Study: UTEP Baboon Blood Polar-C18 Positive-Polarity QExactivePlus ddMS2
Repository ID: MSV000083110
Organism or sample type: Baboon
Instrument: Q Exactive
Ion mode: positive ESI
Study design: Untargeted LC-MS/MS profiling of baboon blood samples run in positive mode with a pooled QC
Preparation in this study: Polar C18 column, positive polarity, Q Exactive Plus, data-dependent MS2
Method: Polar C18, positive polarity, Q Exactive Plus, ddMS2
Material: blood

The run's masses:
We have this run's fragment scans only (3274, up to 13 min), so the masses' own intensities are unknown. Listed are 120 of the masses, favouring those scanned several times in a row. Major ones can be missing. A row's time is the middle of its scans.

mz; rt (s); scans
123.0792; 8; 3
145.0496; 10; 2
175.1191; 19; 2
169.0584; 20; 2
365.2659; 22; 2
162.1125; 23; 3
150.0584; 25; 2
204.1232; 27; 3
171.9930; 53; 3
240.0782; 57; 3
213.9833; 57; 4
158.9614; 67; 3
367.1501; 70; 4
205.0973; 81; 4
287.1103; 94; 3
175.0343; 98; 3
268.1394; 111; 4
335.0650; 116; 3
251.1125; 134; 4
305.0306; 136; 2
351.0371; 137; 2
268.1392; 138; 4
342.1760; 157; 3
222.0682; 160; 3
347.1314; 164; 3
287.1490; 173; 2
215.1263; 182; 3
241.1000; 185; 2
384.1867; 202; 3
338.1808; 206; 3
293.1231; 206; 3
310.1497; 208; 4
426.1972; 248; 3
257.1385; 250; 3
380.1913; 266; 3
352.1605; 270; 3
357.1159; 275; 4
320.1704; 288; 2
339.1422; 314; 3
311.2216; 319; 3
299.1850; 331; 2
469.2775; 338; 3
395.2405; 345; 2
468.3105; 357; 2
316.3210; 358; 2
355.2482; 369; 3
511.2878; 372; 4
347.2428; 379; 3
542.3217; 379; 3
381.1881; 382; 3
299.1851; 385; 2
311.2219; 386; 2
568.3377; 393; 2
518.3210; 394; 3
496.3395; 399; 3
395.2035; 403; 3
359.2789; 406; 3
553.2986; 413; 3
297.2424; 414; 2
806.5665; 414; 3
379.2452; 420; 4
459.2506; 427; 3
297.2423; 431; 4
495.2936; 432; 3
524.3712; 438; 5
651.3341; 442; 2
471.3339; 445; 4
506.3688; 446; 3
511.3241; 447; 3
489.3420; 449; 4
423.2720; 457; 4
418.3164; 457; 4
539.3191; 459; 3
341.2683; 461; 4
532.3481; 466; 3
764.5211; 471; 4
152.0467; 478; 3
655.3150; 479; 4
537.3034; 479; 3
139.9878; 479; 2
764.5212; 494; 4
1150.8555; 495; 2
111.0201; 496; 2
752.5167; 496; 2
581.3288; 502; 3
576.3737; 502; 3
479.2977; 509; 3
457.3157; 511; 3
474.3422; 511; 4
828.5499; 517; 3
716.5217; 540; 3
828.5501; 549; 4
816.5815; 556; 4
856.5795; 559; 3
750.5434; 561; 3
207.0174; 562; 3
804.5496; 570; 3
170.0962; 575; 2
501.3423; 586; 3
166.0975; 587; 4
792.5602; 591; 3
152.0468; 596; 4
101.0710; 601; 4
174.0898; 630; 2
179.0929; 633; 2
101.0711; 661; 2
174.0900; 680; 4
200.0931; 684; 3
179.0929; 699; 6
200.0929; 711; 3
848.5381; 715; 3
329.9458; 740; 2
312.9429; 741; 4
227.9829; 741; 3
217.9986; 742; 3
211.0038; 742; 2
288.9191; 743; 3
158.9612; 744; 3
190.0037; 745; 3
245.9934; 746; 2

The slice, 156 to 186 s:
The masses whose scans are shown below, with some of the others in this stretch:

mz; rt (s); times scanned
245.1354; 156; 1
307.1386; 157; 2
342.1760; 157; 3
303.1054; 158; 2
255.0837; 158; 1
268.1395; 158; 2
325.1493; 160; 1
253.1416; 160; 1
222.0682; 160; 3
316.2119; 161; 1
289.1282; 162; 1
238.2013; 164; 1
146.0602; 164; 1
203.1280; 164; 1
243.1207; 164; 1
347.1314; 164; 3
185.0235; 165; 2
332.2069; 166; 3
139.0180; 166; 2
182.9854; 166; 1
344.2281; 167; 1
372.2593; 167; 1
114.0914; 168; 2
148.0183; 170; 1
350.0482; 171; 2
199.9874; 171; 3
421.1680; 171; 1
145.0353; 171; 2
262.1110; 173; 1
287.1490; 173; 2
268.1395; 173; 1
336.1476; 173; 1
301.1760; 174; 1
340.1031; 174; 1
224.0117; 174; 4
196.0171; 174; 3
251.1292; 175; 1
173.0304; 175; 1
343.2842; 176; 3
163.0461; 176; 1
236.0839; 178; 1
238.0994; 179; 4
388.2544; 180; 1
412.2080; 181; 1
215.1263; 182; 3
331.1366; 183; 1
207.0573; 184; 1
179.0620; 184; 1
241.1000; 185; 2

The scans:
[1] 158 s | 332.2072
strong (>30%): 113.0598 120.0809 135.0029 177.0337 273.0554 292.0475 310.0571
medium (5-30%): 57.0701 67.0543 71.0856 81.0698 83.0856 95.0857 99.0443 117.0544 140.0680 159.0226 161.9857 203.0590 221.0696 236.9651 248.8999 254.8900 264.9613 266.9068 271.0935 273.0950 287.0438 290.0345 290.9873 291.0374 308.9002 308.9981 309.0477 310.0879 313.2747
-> Fragments with one fitting formula: 120.0809 C8H10N+, 117.0544 C5H9O3+, 113.0598 C6H9O2+, 99.0443 C5H7O2+, 95.0857 C7H11+, 83.0856 C6H11+, 81.0698 C6H9+, 71.0856 C5H11+, 67.0543 C5H7+, 57.0701 C4H9+. Formula: undetermined. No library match.

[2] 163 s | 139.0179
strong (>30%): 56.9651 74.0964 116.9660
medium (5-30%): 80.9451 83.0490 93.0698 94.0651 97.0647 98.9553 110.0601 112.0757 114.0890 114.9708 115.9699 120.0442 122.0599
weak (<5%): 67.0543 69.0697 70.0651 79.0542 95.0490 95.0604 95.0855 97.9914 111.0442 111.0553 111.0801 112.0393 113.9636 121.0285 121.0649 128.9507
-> Formula: undetermined. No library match.

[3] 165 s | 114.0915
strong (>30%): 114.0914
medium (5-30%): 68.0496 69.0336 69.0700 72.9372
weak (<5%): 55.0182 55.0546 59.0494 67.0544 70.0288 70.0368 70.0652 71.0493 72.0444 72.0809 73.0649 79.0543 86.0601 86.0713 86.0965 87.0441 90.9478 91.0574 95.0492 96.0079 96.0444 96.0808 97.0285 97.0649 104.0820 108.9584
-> Tentatively Caprolactam, OC1=NCCCCC1 (C6H11NO, [M+H]+). Estimated probability 0.66.
Annotated peaks:
  m/z 55.0182 C3H3O+ loss of C3H9N
  m/z 55.0546 C4H7+ loss of C2H5NO
  m/z 59.0494 C3H7O+ loss of C3H5N
  m/z 67.0544 C5H7+ loss of CH5NO
  m/z 68.0496 C4H6N+ loss of C2H6O
  m/z 69.0336 C4H5O+ loss of C2H7N
  m/z 69.0700 C5H9+ loss of CH3NO
  m/z 70.0288 C3H4NO+ loss of C3H8
  m/z 70.0652 C4H8N+ loss of C2H4O
  m/z 71.0493 C4H7O+ loss of C2H5N
  m/z 72.0444 C3H6NO+ loss of C3H6
  m/z 72.0809 C4H10N+ loss of C2H2O
  m/z 73.0649 C4H9O+ loss of C2H3N
  m/z 79.0543 C6H7+ loss of H2O + NH3
  m/z 86.0601 C4H8NO+ loss of C2H4
  m/z 86.0965 C5H12N+ loss of CO
  m/z 96.0808 C6H10N+ loss of H2O
  m/z 97.0649 C6H9O+ loss of NH3
  m/z 114.0914 precursor
Ranked candidates:
  Caprolactam, OC1=NCCCCC1 as [M+H]+, p=0.66
  Aminocaproic acid, NCCCCCC(=O)O as [M+H-H2O]+, p=0.04
  something else, p=0.30

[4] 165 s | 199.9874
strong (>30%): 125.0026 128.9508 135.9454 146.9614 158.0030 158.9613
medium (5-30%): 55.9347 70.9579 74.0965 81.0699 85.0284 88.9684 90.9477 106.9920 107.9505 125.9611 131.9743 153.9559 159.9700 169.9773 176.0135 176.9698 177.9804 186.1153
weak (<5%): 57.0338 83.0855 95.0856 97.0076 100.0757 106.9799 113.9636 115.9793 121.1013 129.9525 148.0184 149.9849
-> Probably not a sample metabolite as such: iron adduct ion, FeC5H8N2O3+. Estimated probability 0.95.

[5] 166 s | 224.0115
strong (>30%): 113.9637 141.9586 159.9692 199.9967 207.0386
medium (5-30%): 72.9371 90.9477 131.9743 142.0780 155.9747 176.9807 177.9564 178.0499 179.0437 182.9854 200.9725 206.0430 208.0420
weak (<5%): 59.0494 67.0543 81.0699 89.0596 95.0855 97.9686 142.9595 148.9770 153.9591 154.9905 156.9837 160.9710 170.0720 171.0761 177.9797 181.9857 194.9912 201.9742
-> Likely inorganic or metal-containing ion. Estimated probability 0.80.

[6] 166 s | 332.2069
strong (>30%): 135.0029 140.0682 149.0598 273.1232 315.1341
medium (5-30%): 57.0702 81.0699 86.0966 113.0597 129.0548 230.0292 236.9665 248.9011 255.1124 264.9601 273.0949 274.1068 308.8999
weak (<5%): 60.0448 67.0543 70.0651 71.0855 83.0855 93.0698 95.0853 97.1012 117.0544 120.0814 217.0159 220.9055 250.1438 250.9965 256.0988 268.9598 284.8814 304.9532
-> Fragments with one fitting formula: 129.0548 C6H9O3+, 113.0597 C6H9O2+, 86.0966 C5H12N+, 81.0699 C6H9+, 57.0702 C4H9+. Formula: undetermined. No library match.

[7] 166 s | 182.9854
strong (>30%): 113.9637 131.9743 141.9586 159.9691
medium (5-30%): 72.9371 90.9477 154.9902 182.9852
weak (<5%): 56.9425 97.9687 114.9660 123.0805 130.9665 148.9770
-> Likely inorganic or metal-containing ion. Estimated probability 0.80.

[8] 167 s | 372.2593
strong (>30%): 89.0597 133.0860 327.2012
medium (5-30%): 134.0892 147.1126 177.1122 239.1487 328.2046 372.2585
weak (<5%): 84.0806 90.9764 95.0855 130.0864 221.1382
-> C16H38NO8+; most likely C16H34O8 as [M+NH4]+. No structure assigned. Estimated probability 0.87. Likely class: Organooxygen compounds.
Annotated peaks:
  m/z 89.0597 C4H9O2+
  m/z 133.0860 C6H13O3+
  m/z 177.1122 C8H17O4+
  m/z 239.1487 C10H23O6+
  m/z 327.2012 C14H31O8+ loss of C2H7N
  m/z 372.2585 precursor

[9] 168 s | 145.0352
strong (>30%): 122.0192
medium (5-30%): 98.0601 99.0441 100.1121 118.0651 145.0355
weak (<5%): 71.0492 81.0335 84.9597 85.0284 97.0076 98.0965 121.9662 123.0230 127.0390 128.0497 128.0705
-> Fragments with one fitting formula: 99.0441 C5H7O2+. Formula: undetermined. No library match.

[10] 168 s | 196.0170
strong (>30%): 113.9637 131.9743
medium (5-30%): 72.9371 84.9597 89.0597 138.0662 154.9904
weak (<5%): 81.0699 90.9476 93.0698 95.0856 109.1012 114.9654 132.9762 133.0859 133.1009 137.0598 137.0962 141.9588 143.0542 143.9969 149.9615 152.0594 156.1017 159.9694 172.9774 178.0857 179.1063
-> Probably not a sample metabolite as such: iron adduct ion, FeC6H10N3O+. Estimated probability 0.73.

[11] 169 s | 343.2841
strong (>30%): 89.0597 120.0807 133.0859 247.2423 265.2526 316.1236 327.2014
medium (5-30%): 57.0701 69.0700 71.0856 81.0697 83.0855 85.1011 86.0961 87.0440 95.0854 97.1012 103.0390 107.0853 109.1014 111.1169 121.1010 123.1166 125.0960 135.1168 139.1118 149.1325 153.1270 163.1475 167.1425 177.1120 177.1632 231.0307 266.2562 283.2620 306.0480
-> Neutral losses: C2H4O2 to 283.2620. Fragments with one fitting formula: 139.1118 C9H15O+, 135.1168 C10H15+, 133.0859 C6H13O3+, 125.0960 C8H13O+, 123.1166 C9H15+, 121.1010 C9H13+, 120.0807 C8H10N+, 111.1169 C8H15+, 109.1014 C8H13+, 107.0853 C8H11+, 103.0390 C4H7O3+, 97.1012 C7H13+, 95.0854 C7H11+, 89.0597 C4H9O2+, 87.0440 C4H7O2+, 86.0961 C5H12N+, 85.1011 C6H13+, 83.0855 C6H11+, 81.0697 C6H9+, 71.0856 C5H11+, 69.0700 C5H9+, 57.0701 C4H9+. Formula: undetermined. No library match.

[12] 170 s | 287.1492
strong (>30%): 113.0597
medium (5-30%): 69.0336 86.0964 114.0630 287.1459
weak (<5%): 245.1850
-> Fragments with one fitting formula: 113.0597 C6H9O2+, 86.0964 C5H12N+, 69.0336 C4H5O+. Tentative formulas, best first: C15H19N4O2+, score 0.11. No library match.

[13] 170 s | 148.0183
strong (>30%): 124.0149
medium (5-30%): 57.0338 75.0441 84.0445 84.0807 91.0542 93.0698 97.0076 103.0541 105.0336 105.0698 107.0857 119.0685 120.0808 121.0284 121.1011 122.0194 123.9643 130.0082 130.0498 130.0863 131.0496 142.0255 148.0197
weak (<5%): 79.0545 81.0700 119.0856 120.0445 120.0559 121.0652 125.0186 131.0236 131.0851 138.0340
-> Fragments with one fitting formula: 75.0441 C3H7O2+, 57.0338 C3H5O+. Formula: undetermined. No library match.

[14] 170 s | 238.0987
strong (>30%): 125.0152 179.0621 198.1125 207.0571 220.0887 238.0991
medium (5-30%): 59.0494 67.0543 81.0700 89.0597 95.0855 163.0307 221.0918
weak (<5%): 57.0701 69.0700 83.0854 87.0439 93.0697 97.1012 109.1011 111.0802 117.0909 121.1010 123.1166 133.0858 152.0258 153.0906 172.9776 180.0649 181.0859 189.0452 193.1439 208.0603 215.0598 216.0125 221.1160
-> [M+H]+ of C13H16ClNO, probably Ketamine, CNC1(c2ccccc2Cl)CCCCC1=O. Estimated probability 0.82. Likely class: Benzene and substituted derivatives.
Annotated peaks:
  m/z 57.0701 C4H9+
  m/z 59.0494 C3H7O+
  m/z 67.0543 C5H7+
  m/z 69.0700 C5H9+
  m/z 81.0700 C6H9+
  m/z 83.0854 C6H11+
  m/z 93.0697 C7H9+
  m/z 95.0855 C7H11+
  m/z 97.1012 C7H13+
  m/z 109.1011 C8H13+
  m/z 111.0802 C7H11O+
  m/z 121.1010 C9H13+
  m/z 123.1166 C9H15+
  m/z 125.0152 C7H6Cl+ chlorobenzyl
  m/z 152.0258 C8H7ClN+ loss of C5H10O
  m/z 163.0307 C10H8Cl+ loss of C3H9NO
  m/z 179.0621 C11H12Cl+ loss of C2H5NO
  m/z 207.0571 C12H12ClO+ loss of CH5N
  m/z 220.0887 C13H15ClN+ loss of H2O
  m/z 238.0991 precursor
Ranked candidates for C13H16ClNO [M+H]+:
  Ketamine, CNC1(c2ccccc2Cl)CCCCC1=O, p=0.82
  1-(2-Chloro-N-methylbenzimidoyl)cyclopentanol, CN=C(c1ccccc1Cl)C1(O)CCCC1, p=0.05
  1-(2-chlorophenyl)-2-methyliminocyclohexan-1-ol, CN=C1CCCCC1(O)c1ccccc1Cl, p=0.04
  something else, p=0.09

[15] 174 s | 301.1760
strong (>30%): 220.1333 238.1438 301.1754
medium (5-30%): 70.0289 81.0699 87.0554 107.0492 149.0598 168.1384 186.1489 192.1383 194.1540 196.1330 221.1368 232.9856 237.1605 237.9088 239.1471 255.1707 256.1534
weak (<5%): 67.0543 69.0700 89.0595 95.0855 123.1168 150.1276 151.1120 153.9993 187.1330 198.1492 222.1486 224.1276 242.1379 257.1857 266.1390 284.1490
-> Ion formula probably C14H25N2O5+. Estimated probability 0.54.
Annotated peaks:
  m/z 67.0543 C5H7+
  m/z 69.0700 C5H9+
  m/z 70.0289 C3H4NO+
  m/z 81.0699 C6H9+
  m/z 87.0554 C3H7N2O+
  m/z 95.0855 C7H11+
  m/z 107.0492 C7H7O+
  m/z 123.1168 C9H15+
  m/z 149.0598 C9H9O2+
  m/z 150.1276 C10H16N+
  m/z 151.1120 C10H15O+
  m/z 168.1384 C10H18NO+
  m/z 186.1489 C10H20NO2+
  m/z 187.1330 C10H19O3+
  m/z 192.1383 C12H18NO+
  m/z 194.1540 C12H20NO+
  m/z 196.1330 C11H18NO2+
  m/z 198.1492 C11H20NO2+
  m/z 220.1333 C13H18NO2+
  m/z 222.1486 C13H20NO2+ loss of CH5NO3
  m/z 224.1276 C12H18NO3+ loss of C2H7NO2
  m/z 237.1605 C13H21N2O2+ loss of CH2O2 + H2O
  m/z 238.1438 C13H20NO3+ loss of CH5NO2
  m/z 242.1379 C12H20NO4+ loss of C2H5NO
  m/z 255.1707 C13H23N2O3+ loss of CH2O2
  m/z 256.1534 C13H22NO4+ loss of CH3NO
  m/z 257.1857 C13H25N2O3+ loss of CO2
  m/z 266.1390 C14H20NO4+ loss of H2O + NH3
  m/z 284.1490 C14H22NO5+ loss of NH3
  m/z 301.1754 precursor

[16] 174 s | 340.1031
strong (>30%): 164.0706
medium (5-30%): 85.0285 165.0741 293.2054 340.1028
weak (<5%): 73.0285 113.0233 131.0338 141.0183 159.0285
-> C15H18NO8+; most likely C15H17NO8 as [M+H]+. No structure assigned. Estimated probability 0.97. Likely class: Organooxygen compounds.
Annotated peaks:
  m/z 85.0285 C4H5O2+
  m/z 113.0233 C5H5O3+
  m/z 141.0183 C6H5O4+
  m/z 164.0706 C9H10NO2+
  m/z 340.1028 precursor
Ranked candidates for C15H17NO8 [M+H]+:
  O=C1CCc2cc(OC3OC(C(=O)O)C(O)C(O)C3O)ccc2N1, p=0.20
  C=CC(=O)Nc1ccc(OC2OC(C(=O)O)C(O)C(O)C2O)cc1, p=0.04
  5-Hydroxy-6-methoxyindole glucuronide, COc1cc2[nH]ccc2cc1OC1OC(C(=O)O)C(O)C(O)C1O, p=0.04
  something else, p=0.72

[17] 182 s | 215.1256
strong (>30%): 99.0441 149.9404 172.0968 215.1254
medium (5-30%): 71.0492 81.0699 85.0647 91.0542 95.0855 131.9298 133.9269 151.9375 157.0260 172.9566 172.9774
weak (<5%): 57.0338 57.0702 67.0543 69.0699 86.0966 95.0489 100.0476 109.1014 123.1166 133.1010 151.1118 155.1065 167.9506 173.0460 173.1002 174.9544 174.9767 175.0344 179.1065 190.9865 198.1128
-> Ion formula probably C9H20NaO4+. This spectrum alone may not be enough to confirm it.

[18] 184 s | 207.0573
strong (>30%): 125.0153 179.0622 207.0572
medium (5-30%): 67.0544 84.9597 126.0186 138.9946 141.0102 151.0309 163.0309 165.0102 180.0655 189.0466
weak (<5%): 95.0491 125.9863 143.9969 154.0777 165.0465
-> Ion formula C12H12ClO+; adduct and structure open. Possibly formed in the source. Estimated probability 0.99.
Annotated peaks:
  m/z 67.0544 C5H7+
  m/z 95.0491 C6H7O+
  m/z 125.0153 C7H6Cl+ loss of C5H6O
  m/z 138.9946 C7H4ClO+ loss of C5H8
  m/z 141.0102 C7H6ClO+ loss of C5H6
  m/z 151.0309 C9H8Cl+ loss of C3H4O
  m/z 163.0309 C10H8Cl+ loss of C2H4O
  m/z 165.0102 C9H6ClO+ loss of C3H6
  m/z 179.0622 C11H12Cl+ loss of CO
  m/z 189.0466 C12H10Cl+ loss of H2O
  m/z 207.0572 precursor

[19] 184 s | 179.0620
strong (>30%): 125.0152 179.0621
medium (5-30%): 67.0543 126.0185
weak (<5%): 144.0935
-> Ion formula C11H12Cl+; adduct and structure open. Possibly formed in the source. Estimated probability 0.92.
Annotated peaks:
  m/z 67.0543 C5H7+
  m/z 125.0152 C7H6Cl+ loss of C4H6
  m/z 179.0621 precursor

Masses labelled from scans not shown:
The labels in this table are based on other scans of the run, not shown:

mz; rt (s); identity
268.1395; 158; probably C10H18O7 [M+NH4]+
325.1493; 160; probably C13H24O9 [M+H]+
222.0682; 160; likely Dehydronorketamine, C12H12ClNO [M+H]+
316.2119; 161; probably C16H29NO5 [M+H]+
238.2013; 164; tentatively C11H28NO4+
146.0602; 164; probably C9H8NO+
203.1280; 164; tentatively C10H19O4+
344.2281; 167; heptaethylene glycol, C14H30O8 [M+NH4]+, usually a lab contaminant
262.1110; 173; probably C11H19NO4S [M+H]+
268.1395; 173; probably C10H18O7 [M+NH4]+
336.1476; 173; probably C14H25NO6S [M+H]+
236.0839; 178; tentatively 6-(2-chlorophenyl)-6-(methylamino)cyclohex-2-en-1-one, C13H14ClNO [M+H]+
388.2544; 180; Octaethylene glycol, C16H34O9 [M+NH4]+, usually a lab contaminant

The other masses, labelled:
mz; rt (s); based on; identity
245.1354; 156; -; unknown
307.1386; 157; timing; probably [M+H-H2O]+ of the molecule that gives 325.1493 (C13H24O9)
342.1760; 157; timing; probably [M+NH4]+ of the molecule that gives 325.1493 (C13H24O9)
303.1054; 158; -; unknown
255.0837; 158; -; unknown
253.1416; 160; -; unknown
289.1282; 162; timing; probably [M+H-2H2O]+ of the molecule that gives 325.1493 (C13H24O9)
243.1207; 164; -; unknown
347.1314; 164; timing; probably [M+Na]+ of the molecule that gives 325.1493 (C13H24O9)
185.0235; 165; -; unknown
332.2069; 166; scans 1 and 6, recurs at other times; unknown (perhaps background, or a peak's tail)
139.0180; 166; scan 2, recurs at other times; unknown (perhaps background, or a peak's tail)
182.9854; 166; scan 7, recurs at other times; probably an inorganic or metal-containing ion (perhaps background, or a peak's tail)
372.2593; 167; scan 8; probably C16H34O8 [M+NH4]+
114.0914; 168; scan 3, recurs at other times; tentatively Caprolactam, C6H11NO [M+H]+, usually a lab contaminant (perhaps background, or a peak's tail)
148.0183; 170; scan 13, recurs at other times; unknown (perhaps background, or a peak's tail)
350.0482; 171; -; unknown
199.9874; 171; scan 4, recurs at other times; probably an iron adduct ion (perhaps background, or a peak's tail)
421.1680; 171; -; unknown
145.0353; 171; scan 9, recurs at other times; unknown (perhaps background, or a peak's tail)
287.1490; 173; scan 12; unknown
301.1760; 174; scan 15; tentatively C14H25N2O5+
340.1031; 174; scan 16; probably C15H17NO8 [M+H]+
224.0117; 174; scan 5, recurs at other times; probably an inorganic or metal-containing ion (perhaps background, or a peak's tail)
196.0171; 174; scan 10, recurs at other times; probably an iron adduct ion (perhaps background, or a peak's tail)
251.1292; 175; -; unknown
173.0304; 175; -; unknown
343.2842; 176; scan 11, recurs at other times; unknown (perhaps background, or a peak's tail)
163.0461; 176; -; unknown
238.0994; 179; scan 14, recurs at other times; likely Ketamine, C13H16ClNO [M+H]+ (perhaps background, or a peak's tail)
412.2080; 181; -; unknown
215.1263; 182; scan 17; tentatively C9H20NaO4+
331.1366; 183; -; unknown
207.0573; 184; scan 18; C12H12ClO+
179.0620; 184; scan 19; probably C11H12Cl+
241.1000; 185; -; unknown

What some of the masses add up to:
- At 160 s, 5 masses probably come from one molecule, C13H24O9: 325.1493 [M+H]+, 347.1314 [M+Na]+, 342.1760 [M+NH4]+, 307.1386 [M+H-H2O]+ and 289.1282 [M+H-2H2O]+.